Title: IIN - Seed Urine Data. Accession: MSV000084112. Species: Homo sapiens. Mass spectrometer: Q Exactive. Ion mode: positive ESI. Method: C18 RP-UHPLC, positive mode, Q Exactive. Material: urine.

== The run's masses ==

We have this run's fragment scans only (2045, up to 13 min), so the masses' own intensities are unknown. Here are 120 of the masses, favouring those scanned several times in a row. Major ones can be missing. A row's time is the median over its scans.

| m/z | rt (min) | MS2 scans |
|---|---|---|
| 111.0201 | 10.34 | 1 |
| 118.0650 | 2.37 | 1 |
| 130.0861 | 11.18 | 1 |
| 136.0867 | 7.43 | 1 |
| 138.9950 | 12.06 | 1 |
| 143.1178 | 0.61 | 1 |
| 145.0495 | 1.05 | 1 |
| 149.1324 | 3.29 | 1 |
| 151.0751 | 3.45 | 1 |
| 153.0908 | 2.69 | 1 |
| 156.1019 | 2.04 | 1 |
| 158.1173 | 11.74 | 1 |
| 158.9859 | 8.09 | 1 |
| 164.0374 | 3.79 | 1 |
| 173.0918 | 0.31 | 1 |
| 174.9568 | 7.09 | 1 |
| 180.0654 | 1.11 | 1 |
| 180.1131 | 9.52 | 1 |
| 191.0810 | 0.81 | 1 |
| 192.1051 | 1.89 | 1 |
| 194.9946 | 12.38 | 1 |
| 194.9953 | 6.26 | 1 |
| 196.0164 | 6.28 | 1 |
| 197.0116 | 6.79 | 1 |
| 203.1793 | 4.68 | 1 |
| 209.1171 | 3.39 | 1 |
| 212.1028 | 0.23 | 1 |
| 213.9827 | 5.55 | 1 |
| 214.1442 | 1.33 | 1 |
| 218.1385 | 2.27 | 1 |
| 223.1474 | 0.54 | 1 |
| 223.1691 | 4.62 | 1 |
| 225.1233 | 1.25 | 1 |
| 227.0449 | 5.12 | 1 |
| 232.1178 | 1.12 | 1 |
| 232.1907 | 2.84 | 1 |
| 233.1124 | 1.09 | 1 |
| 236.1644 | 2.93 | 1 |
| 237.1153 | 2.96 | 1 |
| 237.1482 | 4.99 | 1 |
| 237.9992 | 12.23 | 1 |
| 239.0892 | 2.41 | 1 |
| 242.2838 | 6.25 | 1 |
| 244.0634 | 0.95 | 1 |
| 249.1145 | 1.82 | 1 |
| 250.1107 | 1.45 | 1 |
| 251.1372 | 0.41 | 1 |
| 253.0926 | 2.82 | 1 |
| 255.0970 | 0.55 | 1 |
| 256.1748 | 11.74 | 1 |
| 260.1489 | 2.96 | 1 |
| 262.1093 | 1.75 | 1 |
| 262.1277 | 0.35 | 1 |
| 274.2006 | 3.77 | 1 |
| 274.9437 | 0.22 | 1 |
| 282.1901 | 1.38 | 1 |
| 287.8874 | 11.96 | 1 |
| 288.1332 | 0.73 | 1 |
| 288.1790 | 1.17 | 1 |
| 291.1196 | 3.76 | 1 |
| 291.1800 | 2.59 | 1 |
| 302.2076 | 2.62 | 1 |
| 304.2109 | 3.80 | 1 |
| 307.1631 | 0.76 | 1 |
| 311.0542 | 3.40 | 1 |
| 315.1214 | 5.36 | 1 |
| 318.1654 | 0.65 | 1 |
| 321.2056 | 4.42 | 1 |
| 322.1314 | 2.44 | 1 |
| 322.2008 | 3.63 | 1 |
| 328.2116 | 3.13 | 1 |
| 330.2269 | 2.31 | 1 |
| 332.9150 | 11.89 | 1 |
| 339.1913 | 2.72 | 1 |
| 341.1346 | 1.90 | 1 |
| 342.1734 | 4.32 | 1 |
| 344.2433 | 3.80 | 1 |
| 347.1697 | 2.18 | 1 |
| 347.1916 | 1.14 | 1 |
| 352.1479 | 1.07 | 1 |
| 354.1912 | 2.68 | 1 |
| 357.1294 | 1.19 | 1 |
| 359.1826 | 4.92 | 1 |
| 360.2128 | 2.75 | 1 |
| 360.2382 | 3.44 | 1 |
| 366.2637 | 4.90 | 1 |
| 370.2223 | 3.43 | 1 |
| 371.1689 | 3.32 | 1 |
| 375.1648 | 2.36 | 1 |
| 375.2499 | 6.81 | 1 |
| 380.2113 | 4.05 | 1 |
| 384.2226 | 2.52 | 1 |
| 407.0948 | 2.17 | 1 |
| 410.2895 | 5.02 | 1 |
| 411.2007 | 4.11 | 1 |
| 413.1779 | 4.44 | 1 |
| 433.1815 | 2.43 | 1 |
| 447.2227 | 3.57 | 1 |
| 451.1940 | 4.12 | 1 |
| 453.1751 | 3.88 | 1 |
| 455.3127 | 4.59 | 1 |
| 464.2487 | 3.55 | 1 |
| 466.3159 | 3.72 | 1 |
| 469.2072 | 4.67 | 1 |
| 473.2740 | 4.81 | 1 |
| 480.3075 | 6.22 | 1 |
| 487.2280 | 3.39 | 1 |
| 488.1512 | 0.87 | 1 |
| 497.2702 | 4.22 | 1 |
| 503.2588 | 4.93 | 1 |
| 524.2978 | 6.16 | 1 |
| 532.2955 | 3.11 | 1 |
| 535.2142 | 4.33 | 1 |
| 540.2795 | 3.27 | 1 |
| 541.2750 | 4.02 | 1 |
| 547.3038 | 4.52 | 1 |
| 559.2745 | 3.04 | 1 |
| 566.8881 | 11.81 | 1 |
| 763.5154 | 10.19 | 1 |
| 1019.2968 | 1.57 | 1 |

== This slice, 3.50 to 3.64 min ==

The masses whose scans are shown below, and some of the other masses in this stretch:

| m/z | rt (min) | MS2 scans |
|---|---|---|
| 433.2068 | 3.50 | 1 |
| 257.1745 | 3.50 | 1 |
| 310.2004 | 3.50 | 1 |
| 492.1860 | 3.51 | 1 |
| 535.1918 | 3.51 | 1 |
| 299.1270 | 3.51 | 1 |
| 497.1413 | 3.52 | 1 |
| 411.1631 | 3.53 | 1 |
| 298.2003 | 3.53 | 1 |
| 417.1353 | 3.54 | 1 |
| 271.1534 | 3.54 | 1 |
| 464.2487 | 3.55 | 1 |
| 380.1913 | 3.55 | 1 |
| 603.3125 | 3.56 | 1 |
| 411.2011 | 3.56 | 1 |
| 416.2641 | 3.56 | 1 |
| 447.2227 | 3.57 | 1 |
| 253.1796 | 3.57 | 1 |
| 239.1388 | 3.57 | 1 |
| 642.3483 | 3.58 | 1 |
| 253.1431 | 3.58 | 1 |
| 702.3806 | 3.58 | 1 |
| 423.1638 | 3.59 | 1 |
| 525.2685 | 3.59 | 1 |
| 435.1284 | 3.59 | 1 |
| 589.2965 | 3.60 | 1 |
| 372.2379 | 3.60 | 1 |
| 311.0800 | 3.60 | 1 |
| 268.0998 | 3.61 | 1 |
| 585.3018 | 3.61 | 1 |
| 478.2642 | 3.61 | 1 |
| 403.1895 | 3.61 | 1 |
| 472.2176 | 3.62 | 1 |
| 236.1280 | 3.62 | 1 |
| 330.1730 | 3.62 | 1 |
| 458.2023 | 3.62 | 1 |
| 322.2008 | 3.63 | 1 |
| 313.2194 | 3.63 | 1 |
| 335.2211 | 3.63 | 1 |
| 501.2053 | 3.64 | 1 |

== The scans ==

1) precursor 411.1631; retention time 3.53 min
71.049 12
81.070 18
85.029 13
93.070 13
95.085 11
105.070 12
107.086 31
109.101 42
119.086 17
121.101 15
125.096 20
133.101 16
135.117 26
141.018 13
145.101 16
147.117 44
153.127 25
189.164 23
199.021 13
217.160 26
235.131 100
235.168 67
Ion C18H28NaO9+, likely [M+Na]+ of C18H28O9; structure open. (p = 0.89).
Peaks:
- 235.131 = C12H20NaO3+
- 199.021 = C6H8NaO6+
- 189.164 = C14H21+
- 153.127 = C10H17O+
- 147.117 = C11H15+
- 145.101 = C11H13+
- 141.018 = C6H5O4+
- 135.117 = C10H15+
- 133.101 = C10H13+
- 125.096 = C8H13O+
- 121.101 = C9H13+
- 119.086 = C9H11+
- 109.101 = C8H13+
- 107.086 = C8H11+
- 105.070 = C8H9+
- 95.085 = C7H11+
- 93.070 = C7H9+
- 85.029 = C4H5O2+
- 81.070 = C6H9+
- 71.049 = C4H7O+

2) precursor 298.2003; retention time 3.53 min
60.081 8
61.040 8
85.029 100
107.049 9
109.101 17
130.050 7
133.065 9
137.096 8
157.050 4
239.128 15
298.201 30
[M+H]+ of CAR 9:2, C16H27NO4 (rule-based lipid annotation). The chain is known only by its carbons and double bonds.
Peaks:
- 298.201 = precursor
- 239.128 = C13H19O4+ (C3H9N lost)
- 157.050 = C7H9O4+
- 137.096 = C9H13O+
- 133.065 = C9H9O+
- 130.050 = C5H8NO3+
- 109.101 = C8H13+
- 107.049 = C7H7O+
- 85.029 = C4H5O2+
- 60.081 = C3H10N+

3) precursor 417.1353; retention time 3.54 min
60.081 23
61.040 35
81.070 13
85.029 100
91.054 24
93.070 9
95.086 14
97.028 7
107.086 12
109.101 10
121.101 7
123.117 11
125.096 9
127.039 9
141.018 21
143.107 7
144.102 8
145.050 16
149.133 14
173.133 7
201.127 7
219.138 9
Small ions: 173.133 C13H17+, 149.133 C11H17+, 145.050 C6H9O4+, 144.102 C7H14NO2+, 143.107 C8H15O2+, 141.018 C6H5O4+, 127.039 C6H7O3+, 125.096 C8H13O+, 123.117 C9H15+, 121.101 C9H13+, 109.101 C8H13+, 107.086 C8H11+, 97.028 C5H5O2+, 95.086 C7H11+, 93.070 C7H9+, 91.054 C7H7+, 85.029 C4H5O2+, 81.070 C6H9+, 60.081 C3H10N+. Formula candidates: C14H29N2O8S2+, score 0.13. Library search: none.

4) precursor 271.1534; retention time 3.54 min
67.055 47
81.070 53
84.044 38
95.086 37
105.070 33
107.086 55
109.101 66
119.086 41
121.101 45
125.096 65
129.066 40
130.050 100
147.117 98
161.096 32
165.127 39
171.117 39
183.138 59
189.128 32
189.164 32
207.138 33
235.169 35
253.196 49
Ion formula C14H23O5+; adduct and structure open. Another ion of the same compound would help confirm this. (p = 0.98).
Peaks:
- 207.138 = C13H19O2+ (CH2O2 + H2O lost)
- 189.128 = C13H17O+
- 183.138 = C11H19O2+ (C3H4O3 lost)
- 171.117 = C13H15+
- 165.127 = C11H17O+
- 161.096 = C11H13O+
- 147.117 = C11H15+
- 125.096 = C8H13O+
- 121.101 = C9H13+
- 119.086 = C9H11+
- 109.101 = C8H13+
- 107.086 = C8H11+
- 105.070 = C8H9+
- 95.086 = C7H11+
- 81.070 = C6H9+
- 67.055 = C5H7+

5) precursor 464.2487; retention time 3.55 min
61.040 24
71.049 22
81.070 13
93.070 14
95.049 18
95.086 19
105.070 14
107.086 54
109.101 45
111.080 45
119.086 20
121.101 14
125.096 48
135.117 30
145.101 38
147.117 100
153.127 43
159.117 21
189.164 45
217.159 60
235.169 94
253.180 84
Ion C21H38NO10+, likely [M+NH4]+ of C21H34O10; structure open. (p = 0.97).
Peaks:
- 253.180 = C15H25O3+
- 235.169 = C15H23O2+
- 217.159 = C15H21O+
- 189.164 = C14H21+
- 159.117 = C12H15+
- 153.127 = C10H17O+
- 147.117 = C11H15+
- 145.101 = C11H13+
- 135.117 = C10H15+
- 125.096 = C8H13O+
- 121.101 = C9H13+
- 119.086 = C9H11+
- 111.080 = C7H11O+
- 109.101 = C8H13+
- 107.086 = C8H11+
- 105.070 = C8H9+
- 95.086 = C7H11+
- 95.049 = C6H7O+
- 93.070 = C7H9+
- 81.070 = C6H9+
- 71.049 = C4H7O+

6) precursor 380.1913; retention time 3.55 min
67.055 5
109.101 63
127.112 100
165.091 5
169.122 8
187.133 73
Ion C16H30NO9+, likely [M+NH4]+ of C16H26O9; structure open. (p = 0.98).
Peaks:
- 187.133 = C10H19O3+
- 169.122 = C10H17O2+
- 165.091 = C10H13O2+
- 127.112 = C8H15O+
- 109.101 = C8H13+
- 67.055 = C5H7+

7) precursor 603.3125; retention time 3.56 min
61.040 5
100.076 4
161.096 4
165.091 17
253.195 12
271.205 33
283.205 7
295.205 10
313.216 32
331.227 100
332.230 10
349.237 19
Formula candidates: C28H47N2O12+, score 0.24. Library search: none.

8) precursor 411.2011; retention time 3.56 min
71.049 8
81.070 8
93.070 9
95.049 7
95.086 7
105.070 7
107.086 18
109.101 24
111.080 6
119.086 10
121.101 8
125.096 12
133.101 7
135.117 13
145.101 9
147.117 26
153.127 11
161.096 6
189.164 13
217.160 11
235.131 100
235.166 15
Elutes with scan 5, and together they fit one molecule, C21H34O10, as [M+NH4]+ there and [M+H-2H2O]+ here. That would make the ion C21H31O8+.
Peaks:
- 189.164 = C14H21+
- 161.096 = C11H13O+
- 153.127 = C10H17O+
- 147.117 = C11H15+
- 145.101 = C11H13+
- 135.117 = C10H15+
- 133.101 = C10H13+
- 125.096 = C8H13O+
- 121.101 = C9H13+
- 119.086 = C9H11+
- 111.080 = C7H11O+
- 109.101 = C8H13+
- 107.086 = C8H11+
- 105.070 = C8H9+
- 95.086 = C7H11+
- 95.049 = C6H7O+
- 93.070 = C7H9+
- 81.070 = C6H9+
- 71.049 = C4H7O+

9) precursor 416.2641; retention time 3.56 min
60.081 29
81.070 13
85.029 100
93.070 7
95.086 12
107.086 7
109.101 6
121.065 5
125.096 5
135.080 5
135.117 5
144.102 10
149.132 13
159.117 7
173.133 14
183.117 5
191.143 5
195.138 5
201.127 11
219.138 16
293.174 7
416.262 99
Ion C21H38NO7+, likely [M+H]+ of C21H37NO7; structure open. (p = 0.98). Likely class: Fatty Acyls.
Peaks:
- 416.262 = precursor
- 219.138 = C14H19O2+
- 201.127 = C14H17O+
- 195.138 = C12H19O2+
- 191.143 = C13H19O+
- 183.117 = C14H15+
- 173.133 = C13H17+
- 159.117 = C12H15+
- 149.132 = C11H17+
- 144.102 = C7H14NO2+
- 135.117 = C10H15+
- 135.080 = C9H11O+
- 125.096 = C8H13O+
- 121.065 = C8H9O+
- 109.101 = C8H13+
- 107.086 = C8H11+
- 95.086 = C7H11+
- 93.070 = C7H9+
- 85.029 = C4H5O2+
- 81.070 = C6H9+
- 60.081 = C3H10N+

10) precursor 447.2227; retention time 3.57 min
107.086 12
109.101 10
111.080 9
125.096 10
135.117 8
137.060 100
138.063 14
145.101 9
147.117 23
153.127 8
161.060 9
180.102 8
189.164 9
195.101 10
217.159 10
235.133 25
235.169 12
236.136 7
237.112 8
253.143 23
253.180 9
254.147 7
Ion C21H35O10+, likely [M+H]+ of C21H34O10; structure open. (p = 0.79).
Peaks:
- 253.180 = C15H25O3+
- 253.143 = C14H21O4+
- 237.112 = C13H17O4+
- 235.169 = C15H23O2+
- 235.133 = C14H19O3+
- 217.159 = C15H21O+
- 195.101 = C11H15O3+
- 189.164 = C14H21+
- 161.060 = C10H9O2+
- 153.127 = C10H17O+
- 147.117 = C11H15+
- 145.101 = C11H13+
- 137.060 = C8H9O2+
- 135.117 = C10H15+
- 125.096 = C8H13O+
- 111.080 = C7H11O+
- 109.101 = C8H13+
- 107.086 = C8H11+

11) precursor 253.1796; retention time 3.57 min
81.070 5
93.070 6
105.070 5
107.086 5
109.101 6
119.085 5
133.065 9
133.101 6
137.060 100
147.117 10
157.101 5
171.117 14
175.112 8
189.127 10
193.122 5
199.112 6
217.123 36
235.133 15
Ion C15H25O3+, likely [M+H]+ of C15H24O3; structure open. (p = 0.79).
Peaks:
- 193.122 = C12H17O2+ (C3H8O lost)
- 189.127 = C13H17O+
- 175.112 = C12H15O+
- 171.117 = C13H15+
- 157.101 = C12H13+
- 147.117 = C11H15+
- 137.060 = C8H9O2+
- 133.101 = C10H13+
- 133.065 = C9H9O+
- 119.085 = C9H11+
- 109.101 = C8H13+
- 107.086 = C8H11+
- 105.070 = C8H9+
- 93.070 = C7H9+
- 81.070 = C6H9+

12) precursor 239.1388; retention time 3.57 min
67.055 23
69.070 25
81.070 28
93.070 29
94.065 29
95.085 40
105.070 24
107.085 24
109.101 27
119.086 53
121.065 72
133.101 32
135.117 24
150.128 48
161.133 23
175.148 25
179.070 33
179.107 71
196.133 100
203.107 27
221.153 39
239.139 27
Ion C12H19N2O3+, likely [M+H]+ of C12H18N2O3; structure open. (p = 0.77).
Peaks:
- 239.139 = precursor
- 196.133 = C11H18NO2+ (HNCO lost)
- 179.107 = C11H15O2+ (CH4N2O lost)
- 179.070 = C10H11O3+ (C2H8N2 lost)
- 150.128 = C10H16N+ (C2H3NO3 lost)
- 135.117 = C10H15+
- 133.101 = C10H13+
- 121.065 = C8H9O+
- 119.086 = C9H11+
- 109.101 = C8H13+
- 107.085 = C8H11+
- 105.070 = C8H9+
- 95.085 = C7H11+
- 94.065 = C6H8N+
- 93.070 = C7H9+
- 81.070 = C6H9+
- 69.070 = C5H9+
- 67.055 = C5H7+

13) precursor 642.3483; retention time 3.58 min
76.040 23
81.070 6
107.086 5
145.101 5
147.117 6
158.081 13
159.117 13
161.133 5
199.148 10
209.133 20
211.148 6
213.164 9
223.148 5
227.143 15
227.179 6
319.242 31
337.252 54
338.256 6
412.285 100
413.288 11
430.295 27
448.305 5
[M+H]+ of C32H51NO12; a weak lead is CC(CCC(=O)NCC(=O)O)C1CCC2C3C(O)CC4CC(OC5OC(C(=O)O)C(O)C(O)C5O)CCC4(C)C3CC(O)C12C or something close to it. (p = 0.52).
Peaks:
- 448.305 = C26H42NO5+
- 430.295 = C26H40NO4+
- 412.285 = C26H38NO3+
- 337.252 = C24H33O+
- 319.242 = C24H31+
- 227.179 = C17H23+
- 227.143 = C16H19O+
- 223.148 = C17H19+
- 213.164 = C16H21+
- 211.148 = C16H19+
- 209.133 = C16H17+
- 199.148 = C15H19+
- 161.133 = C12H17+
- 159.117 = C12H15+
- 158.081 = C7H12NO3+
- 147.117 = C11H15+
- 145.101 = C11H13+
- 107.086 = C8H11+
- 81.070 = C6H9+
- 76.040 = C2H6NO2+
Structure candidates for C32H51NO12 [M+H]+, most likely first:
- 0.19 CC(CCC(=O)NCC(=O)O)C1CCC2C3C(O)CC4CC(OC5OC(C(=O)O)C(O)C(O)C5O)CCC4(C)C3CC(O)C12C
- 0.04 CC(CCC(=O)NCC(=O)O)C1CCC2C3CCC4CC(OC5OC(C(=O)O)C(O)C(O)C5O)CC(O)C4(C)C3CC(O)C12C
- 0.03 CC(CCC(=O)NCC(=O)O)C1CCC2C3C(O)CC4CC(O)CCC4(C)C3CC(OC3OC(C(=O)O)C(O)C(O)C3O)C12C (in silico)
- 0.74 something else

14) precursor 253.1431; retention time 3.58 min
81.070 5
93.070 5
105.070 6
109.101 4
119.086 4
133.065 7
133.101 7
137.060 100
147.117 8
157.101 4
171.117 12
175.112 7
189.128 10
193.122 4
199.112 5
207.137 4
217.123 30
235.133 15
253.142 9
Ion formula C14H21O4+; adduct and structure open. (p = 1.00).
Peaks:
- 253.142 = precursor
- 235.133 = C14H19O3+ (H2O lost)
- 217.123 = C14H17O2+ (2 H2O lost)
- 207.137 = C13H19O2+ (CH2O2 lost)
- 199.112 = C14H15O+ (3 H2O lost)
- 193.122 = C12H17O2+ (C2H4O2 lost)
- 189.128 = C13H17O+ (CH2O2 + H2O lost)
- 175.112 = C12H15O+ (C2H6O3 lost)
- 171.117 = C13H15+
- 157.101 = C12H13+
- 147.117 = C11H15+
- 137.060 = C8H9O2+
- 133.101 = C10H13+
- 133.065 = C9H9O+
- 119.086 = C9H11+
- 109.101 = C8H13+
- 105.070 = C8H9+
- 93.070 = C7H9+
- 81.070 = C6H9+

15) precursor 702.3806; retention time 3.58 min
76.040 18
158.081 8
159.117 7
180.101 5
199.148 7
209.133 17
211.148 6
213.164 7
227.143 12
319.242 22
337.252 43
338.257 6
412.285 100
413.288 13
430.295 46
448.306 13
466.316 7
Small ions: 159.117 C12H15+, 158.081 C7H12NO3+, 76.040 C2H6NO2+. No confident formula. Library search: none.

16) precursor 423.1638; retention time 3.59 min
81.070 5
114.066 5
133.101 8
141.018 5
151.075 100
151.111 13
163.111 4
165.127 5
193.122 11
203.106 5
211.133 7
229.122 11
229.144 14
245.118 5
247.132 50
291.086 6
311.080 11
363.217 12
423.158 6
Ion formula C21H27O9+; adduct and structure open. (p = 0.98).
Peaks:
- 291.086 = C15H15O6+
- 245.118 = C15H17O3+
- 229.144 = C12H21O4+
- 229.122 = C15H17O2+
- 211.133 = C12H19O3+
- 203.106 = C13H15O2+
- 193.122 = C12H17O2+
- 165.127 = C11H17O+
- 163.111 = C11H15O+
- 151.111 = C10H15O+
- 151.075 = C9H11O2+
- 141.018 = C6H5O4+
- 133.101 = C10H13+
- 81.070 = C6H9+

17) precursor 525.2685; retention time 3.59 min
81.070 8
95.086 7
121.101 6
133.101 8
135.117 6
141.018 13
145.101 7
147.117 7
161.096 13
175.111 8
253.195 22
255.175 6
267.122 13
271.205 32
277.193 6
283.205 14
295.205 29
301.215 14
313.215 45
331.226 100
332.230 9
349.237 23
Ion C27H41O10+, likely [M+H]+ of C27H40O10; structure open. (p = 0.92). Likely class: Steroids and steroid derivatives.
Peaks:
- 349.237 = C21H33O4+
- 331.226 = C21H31O3+
- 313.215 = C21H29O2+
- 301.215 = C20H29O2+
- 295.205 = C21H27O+
- 283.205 = C20H27O+
- 271.205 = C19H27O+
- 267.122 = C14H19O5+
- 255.175 = C18H23O+
- 253.195 = C19H25+
- 175.111 = C12H15O+
- 161.096 = C11H13O+
- 147.117 = C11H15+
- 145.101 = C11H13+
- 141.018 = C6H5O4+
- 135.117 = C10H15+
- 133.101 = C10H13+
- 121.101 = C9H13+
- 95.086 = C7H11+
- 81.070 = C6H9+
Structure candidates, most likely first:
- 0.17 CC12CC(=O)C3C(CCC4CC(OC5OC(C(=O)O)C(O)C(O)C5O)CCC43C)C1CCC2C(=O)CO as [M+H]+
- 0.11 Cortolone-3-glucuronide, CC12CC(OC3OC(C(=O)O)C(O)C(O)C3O)CCC1CCC1C2C(=O)CC2(C)C1CCC2(O)C(O)CO as [M+H-H2O]+
- 0.10 CC12CC(=O)C3C(CCC4CC(O)CCC43C)C1CCC2C(=O)COC1OC(C(=O)O)C(O)C(O)C1O as [M+H]+
- 0.62 something else

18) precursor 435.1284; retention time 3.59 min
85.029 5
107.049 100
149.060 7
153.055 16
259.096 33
Ion C21H23O10+, likely [M+H]+ of C21H22O10; structure open. (p = 0.95).
Peaks:
- 259.096 = C15H15O4+
- 153.055 = C8H9O3+
- 149.060 = C9H9O2+
- 107.049 = C7H7O+
- 85.029 = C4H5O2+

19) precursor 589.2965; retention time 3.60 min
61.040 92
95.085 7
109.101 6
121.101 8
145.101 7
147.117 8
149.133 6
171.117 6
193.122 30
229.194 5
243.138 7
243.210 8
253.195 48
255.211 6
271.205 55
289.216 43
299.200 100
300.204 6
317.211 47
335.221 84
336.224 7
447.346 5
Small ions: 171.117 C13H15+, 149.133 C11H17+, 147.117 C11H15+, 145.101 C11H13+, 121.101 C9H13+, 109.101 C8H13+, 95.085 C7H11+. Formula candidates: C27H45N2O12+, score 0.24. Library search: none.

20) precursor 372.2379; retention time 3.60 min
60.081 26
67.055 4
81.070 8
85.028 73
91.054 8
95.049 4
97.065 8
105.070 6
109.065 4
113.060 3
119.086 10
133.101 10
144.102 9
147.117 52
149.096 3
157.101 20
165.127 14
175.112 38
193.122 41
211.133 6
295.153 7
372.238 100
Level 3: CAR 12:2;O2 | C19H33NO6 | [M+H]+.
Peaks:
- 372.238 = precursor
- 295.153 = C16H23O5+
- 211.133 = C12H19O3+
- 193.122 = C12H17O2+
- 175.112 = C12H15O+
- 165.127 = C11H17O+
- 157.101 = C12H13+
- 149.096 = C10H13O+
- 147.117 = C11H15+
- 144.102 = C7H14NO2+
- 133.101 = C10H13+
- 119.086 = C9H11+
- 113.060 = C6H9O2+
- 109.065 = C7H9O+
- 105.070 = C8H9+
- 97.065 = C6H9O+
- 95.049 = C6H7O+
- 91.054 = C7H7+
- 85.028 = C4H5O2+
- 81.070 = C6H9+
- 67.055 = C5H7+
- 60.081 = C3H10N+

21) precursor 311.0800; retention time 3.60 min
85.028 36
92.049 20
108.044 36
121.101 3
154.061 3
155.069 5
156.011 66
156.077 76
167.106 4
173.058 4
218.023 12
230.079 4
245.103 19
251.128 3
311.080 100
Sulfadimethoxine, C12H14N4O4S, [M+H]+, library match (level 2). SMILES COc1cc(NS(=O)(=O)c2ccc(N)cc2)nc(OC)n1 Ambiguous: Sulfadoxine (COc1ncnc(NS(=O)(=O)c2ccc(N)cc2)c1OC) fits too. (Benzene and substituted derivatives).
Peaks:
- 311.080 = precursor
- 245.103 = C12H13N4O2+ (H2O2S lost)
- 218.023 = C6H8N3O4S+ (C6H7N lost)
- 156.077 = C6H10N3O2+
- 156.011 = C6H6NO2S+
- 154.061 = C6H8N3O2+
- 108.044 = C6H6NO+
- 92.049 = C6H6N+

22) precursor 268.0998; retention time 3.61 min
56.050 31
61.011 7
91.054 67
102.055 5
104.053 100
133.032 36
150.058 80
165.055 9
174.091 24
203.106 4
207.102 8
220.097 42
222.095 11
[M+H]+ of C13H17NO3S; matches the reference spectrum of CSCCC(NC(=O)Cc1ccccc1)C(=O)O.
Peaks:
- 222.095 = C12H16NOS+ (CH2O2 lost)
- 220.097 = C12H14NO3+ (CH4S lost)
- 174.091 = C11H12NO+ (C2H6O2S lost)
- 150.058 = C5H12NO2S+
- 133.032 = C5H9O2S+
- 104.053 = C4H10NS+
- 102.055 = C4H8NO2+
- 91.054 = C7H7+ benzyl/tropylium
- 61.011 = C2H5S+
- 56.050 = C3H6N+

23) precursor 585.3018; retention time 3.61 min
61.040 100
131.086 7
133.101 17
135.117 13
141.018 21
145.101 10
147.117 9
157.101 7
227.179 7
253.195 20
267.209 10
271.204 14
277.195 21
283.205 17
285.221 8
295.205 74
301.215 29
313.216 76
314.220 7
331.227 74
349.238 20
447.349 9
Small ions: 157.101 C12H13+, 147.117 C11H15+, 145.101 C11H13+, 141.018 C6H5O4+, 135.117 C10H15+, 133.101 C10H13+, 131.086 C10H11+. Formula candidates: C28H45N2O11+, score 0.35. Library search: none.

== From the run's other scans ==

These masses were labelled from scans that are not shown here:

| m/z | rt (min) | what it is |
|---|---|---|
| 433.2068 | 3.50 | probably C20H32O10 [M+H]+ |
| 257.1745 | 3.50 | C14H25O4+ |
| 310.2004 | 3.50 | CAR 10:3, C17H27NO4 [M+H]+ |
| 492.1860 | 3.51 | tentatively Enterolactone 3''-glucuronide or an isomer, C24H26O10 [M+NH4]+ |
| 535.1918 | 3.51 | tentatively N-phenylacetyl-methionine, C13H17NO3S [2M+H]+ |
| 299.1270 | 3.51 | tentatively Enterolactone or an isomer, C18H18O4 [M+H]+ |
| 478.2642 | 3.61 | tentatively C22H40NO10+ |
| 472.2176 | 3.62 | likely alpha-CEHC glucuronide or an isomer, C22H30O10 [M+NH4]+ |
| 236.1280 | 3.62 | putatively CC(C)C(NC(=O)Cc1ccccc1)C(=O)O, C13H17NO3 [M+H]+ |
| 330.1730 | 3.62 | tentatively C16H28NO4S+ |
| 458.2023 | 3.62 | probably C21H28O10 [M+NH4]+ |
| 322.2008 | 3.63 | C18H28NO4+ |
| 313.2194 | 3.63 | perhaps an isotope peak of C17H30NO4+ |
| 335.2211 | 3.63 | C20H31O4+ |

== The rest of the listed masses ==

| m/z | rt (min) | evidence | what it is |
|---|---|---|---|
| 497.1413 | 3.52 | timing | probably [M+Na]+ of the molecule that gives 492.1860 (tentatively Enterolactone 3''-glucuronide or an isomer) |
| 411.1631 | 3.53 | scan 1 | probably C18H28O9 [M+Na]+ |
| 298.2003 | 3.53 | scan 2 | CAR 9:2, C16H27NO4 [M+H]+ |
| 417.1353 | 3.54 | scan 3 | not assigned |
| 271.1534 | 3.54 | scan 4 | probably C14H23O5+ |
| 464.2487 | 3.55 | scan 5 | probably C21H34O10 [M+NH4]+ |
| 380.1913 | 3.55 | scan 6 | probably C16H26O9 [M+NH4]+ |
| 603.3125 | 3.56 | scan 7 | not assigned |
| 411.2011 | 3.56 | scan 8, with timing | probably [M+H-2H2O]+ of the molecule that gives 447.2227 (C21H34O10) |
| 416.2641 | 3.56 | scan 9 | probably C21H37NO7 [M+H]+ |
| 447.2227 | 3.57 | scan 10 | probably C21H34O10 [M+H]+ |
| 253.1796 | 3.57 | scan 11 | probably C15H24O3 [M+H]+ |
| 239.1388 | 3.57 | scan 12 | probably C12H18N2O3 [M+H]+ |
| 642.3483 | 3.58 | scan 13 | tentatively CC(CCC(=O)NCC(=O)O)C1CCC2C3C(O)CC4CC(OC5OC(C(=O)O)C(O)C(O)C5O)CCC4(C)C3CC(O)C12C or an isomer, C32H51NO12 [M+H]+ |
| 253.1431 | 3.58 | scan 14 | C14H21O4+ |
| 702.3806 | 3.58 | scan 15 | not assigned |
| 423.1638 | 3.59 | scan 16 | C21H27O9+ |
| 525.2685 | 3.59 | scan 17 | probably C27H40O10 [M+H]+ |
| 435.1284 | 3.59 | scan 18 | probably C21H22O10 [M+H]+ |
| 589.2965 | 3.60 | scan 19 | not assigned |
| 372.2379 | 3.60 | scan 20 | CAR 12:2;O2, C19H33NO6 [M+H]+ |
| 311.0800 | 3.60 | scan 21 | putatively Sulfadimethoxine or an isomer, C12H14N4O4S [M+H]+, often an added standard |
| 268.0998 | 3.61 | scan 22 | putatively CSCCC(NC(=O)Cc1ccccc1)C(=O)O, C13H17NO3S [M+H]+ |
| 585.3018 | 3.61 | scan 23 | not assigned |
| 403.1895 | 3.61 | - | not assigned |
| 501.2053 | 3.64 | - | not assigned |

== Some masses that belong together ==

- At 3.51 min, 2 masses probably come from one molecule, tentatively Enterolactone 3''-glucuronide or an isomer (C24H26O10): 492.1860 [M+NH4]+ and 497.1413 [M+Na]+.
- At 3.57 min, 2 masses probably come from one molecule, C21H34O10: 447.2227 [M+H]+ and 411.2011 [M+H-2H2O]+.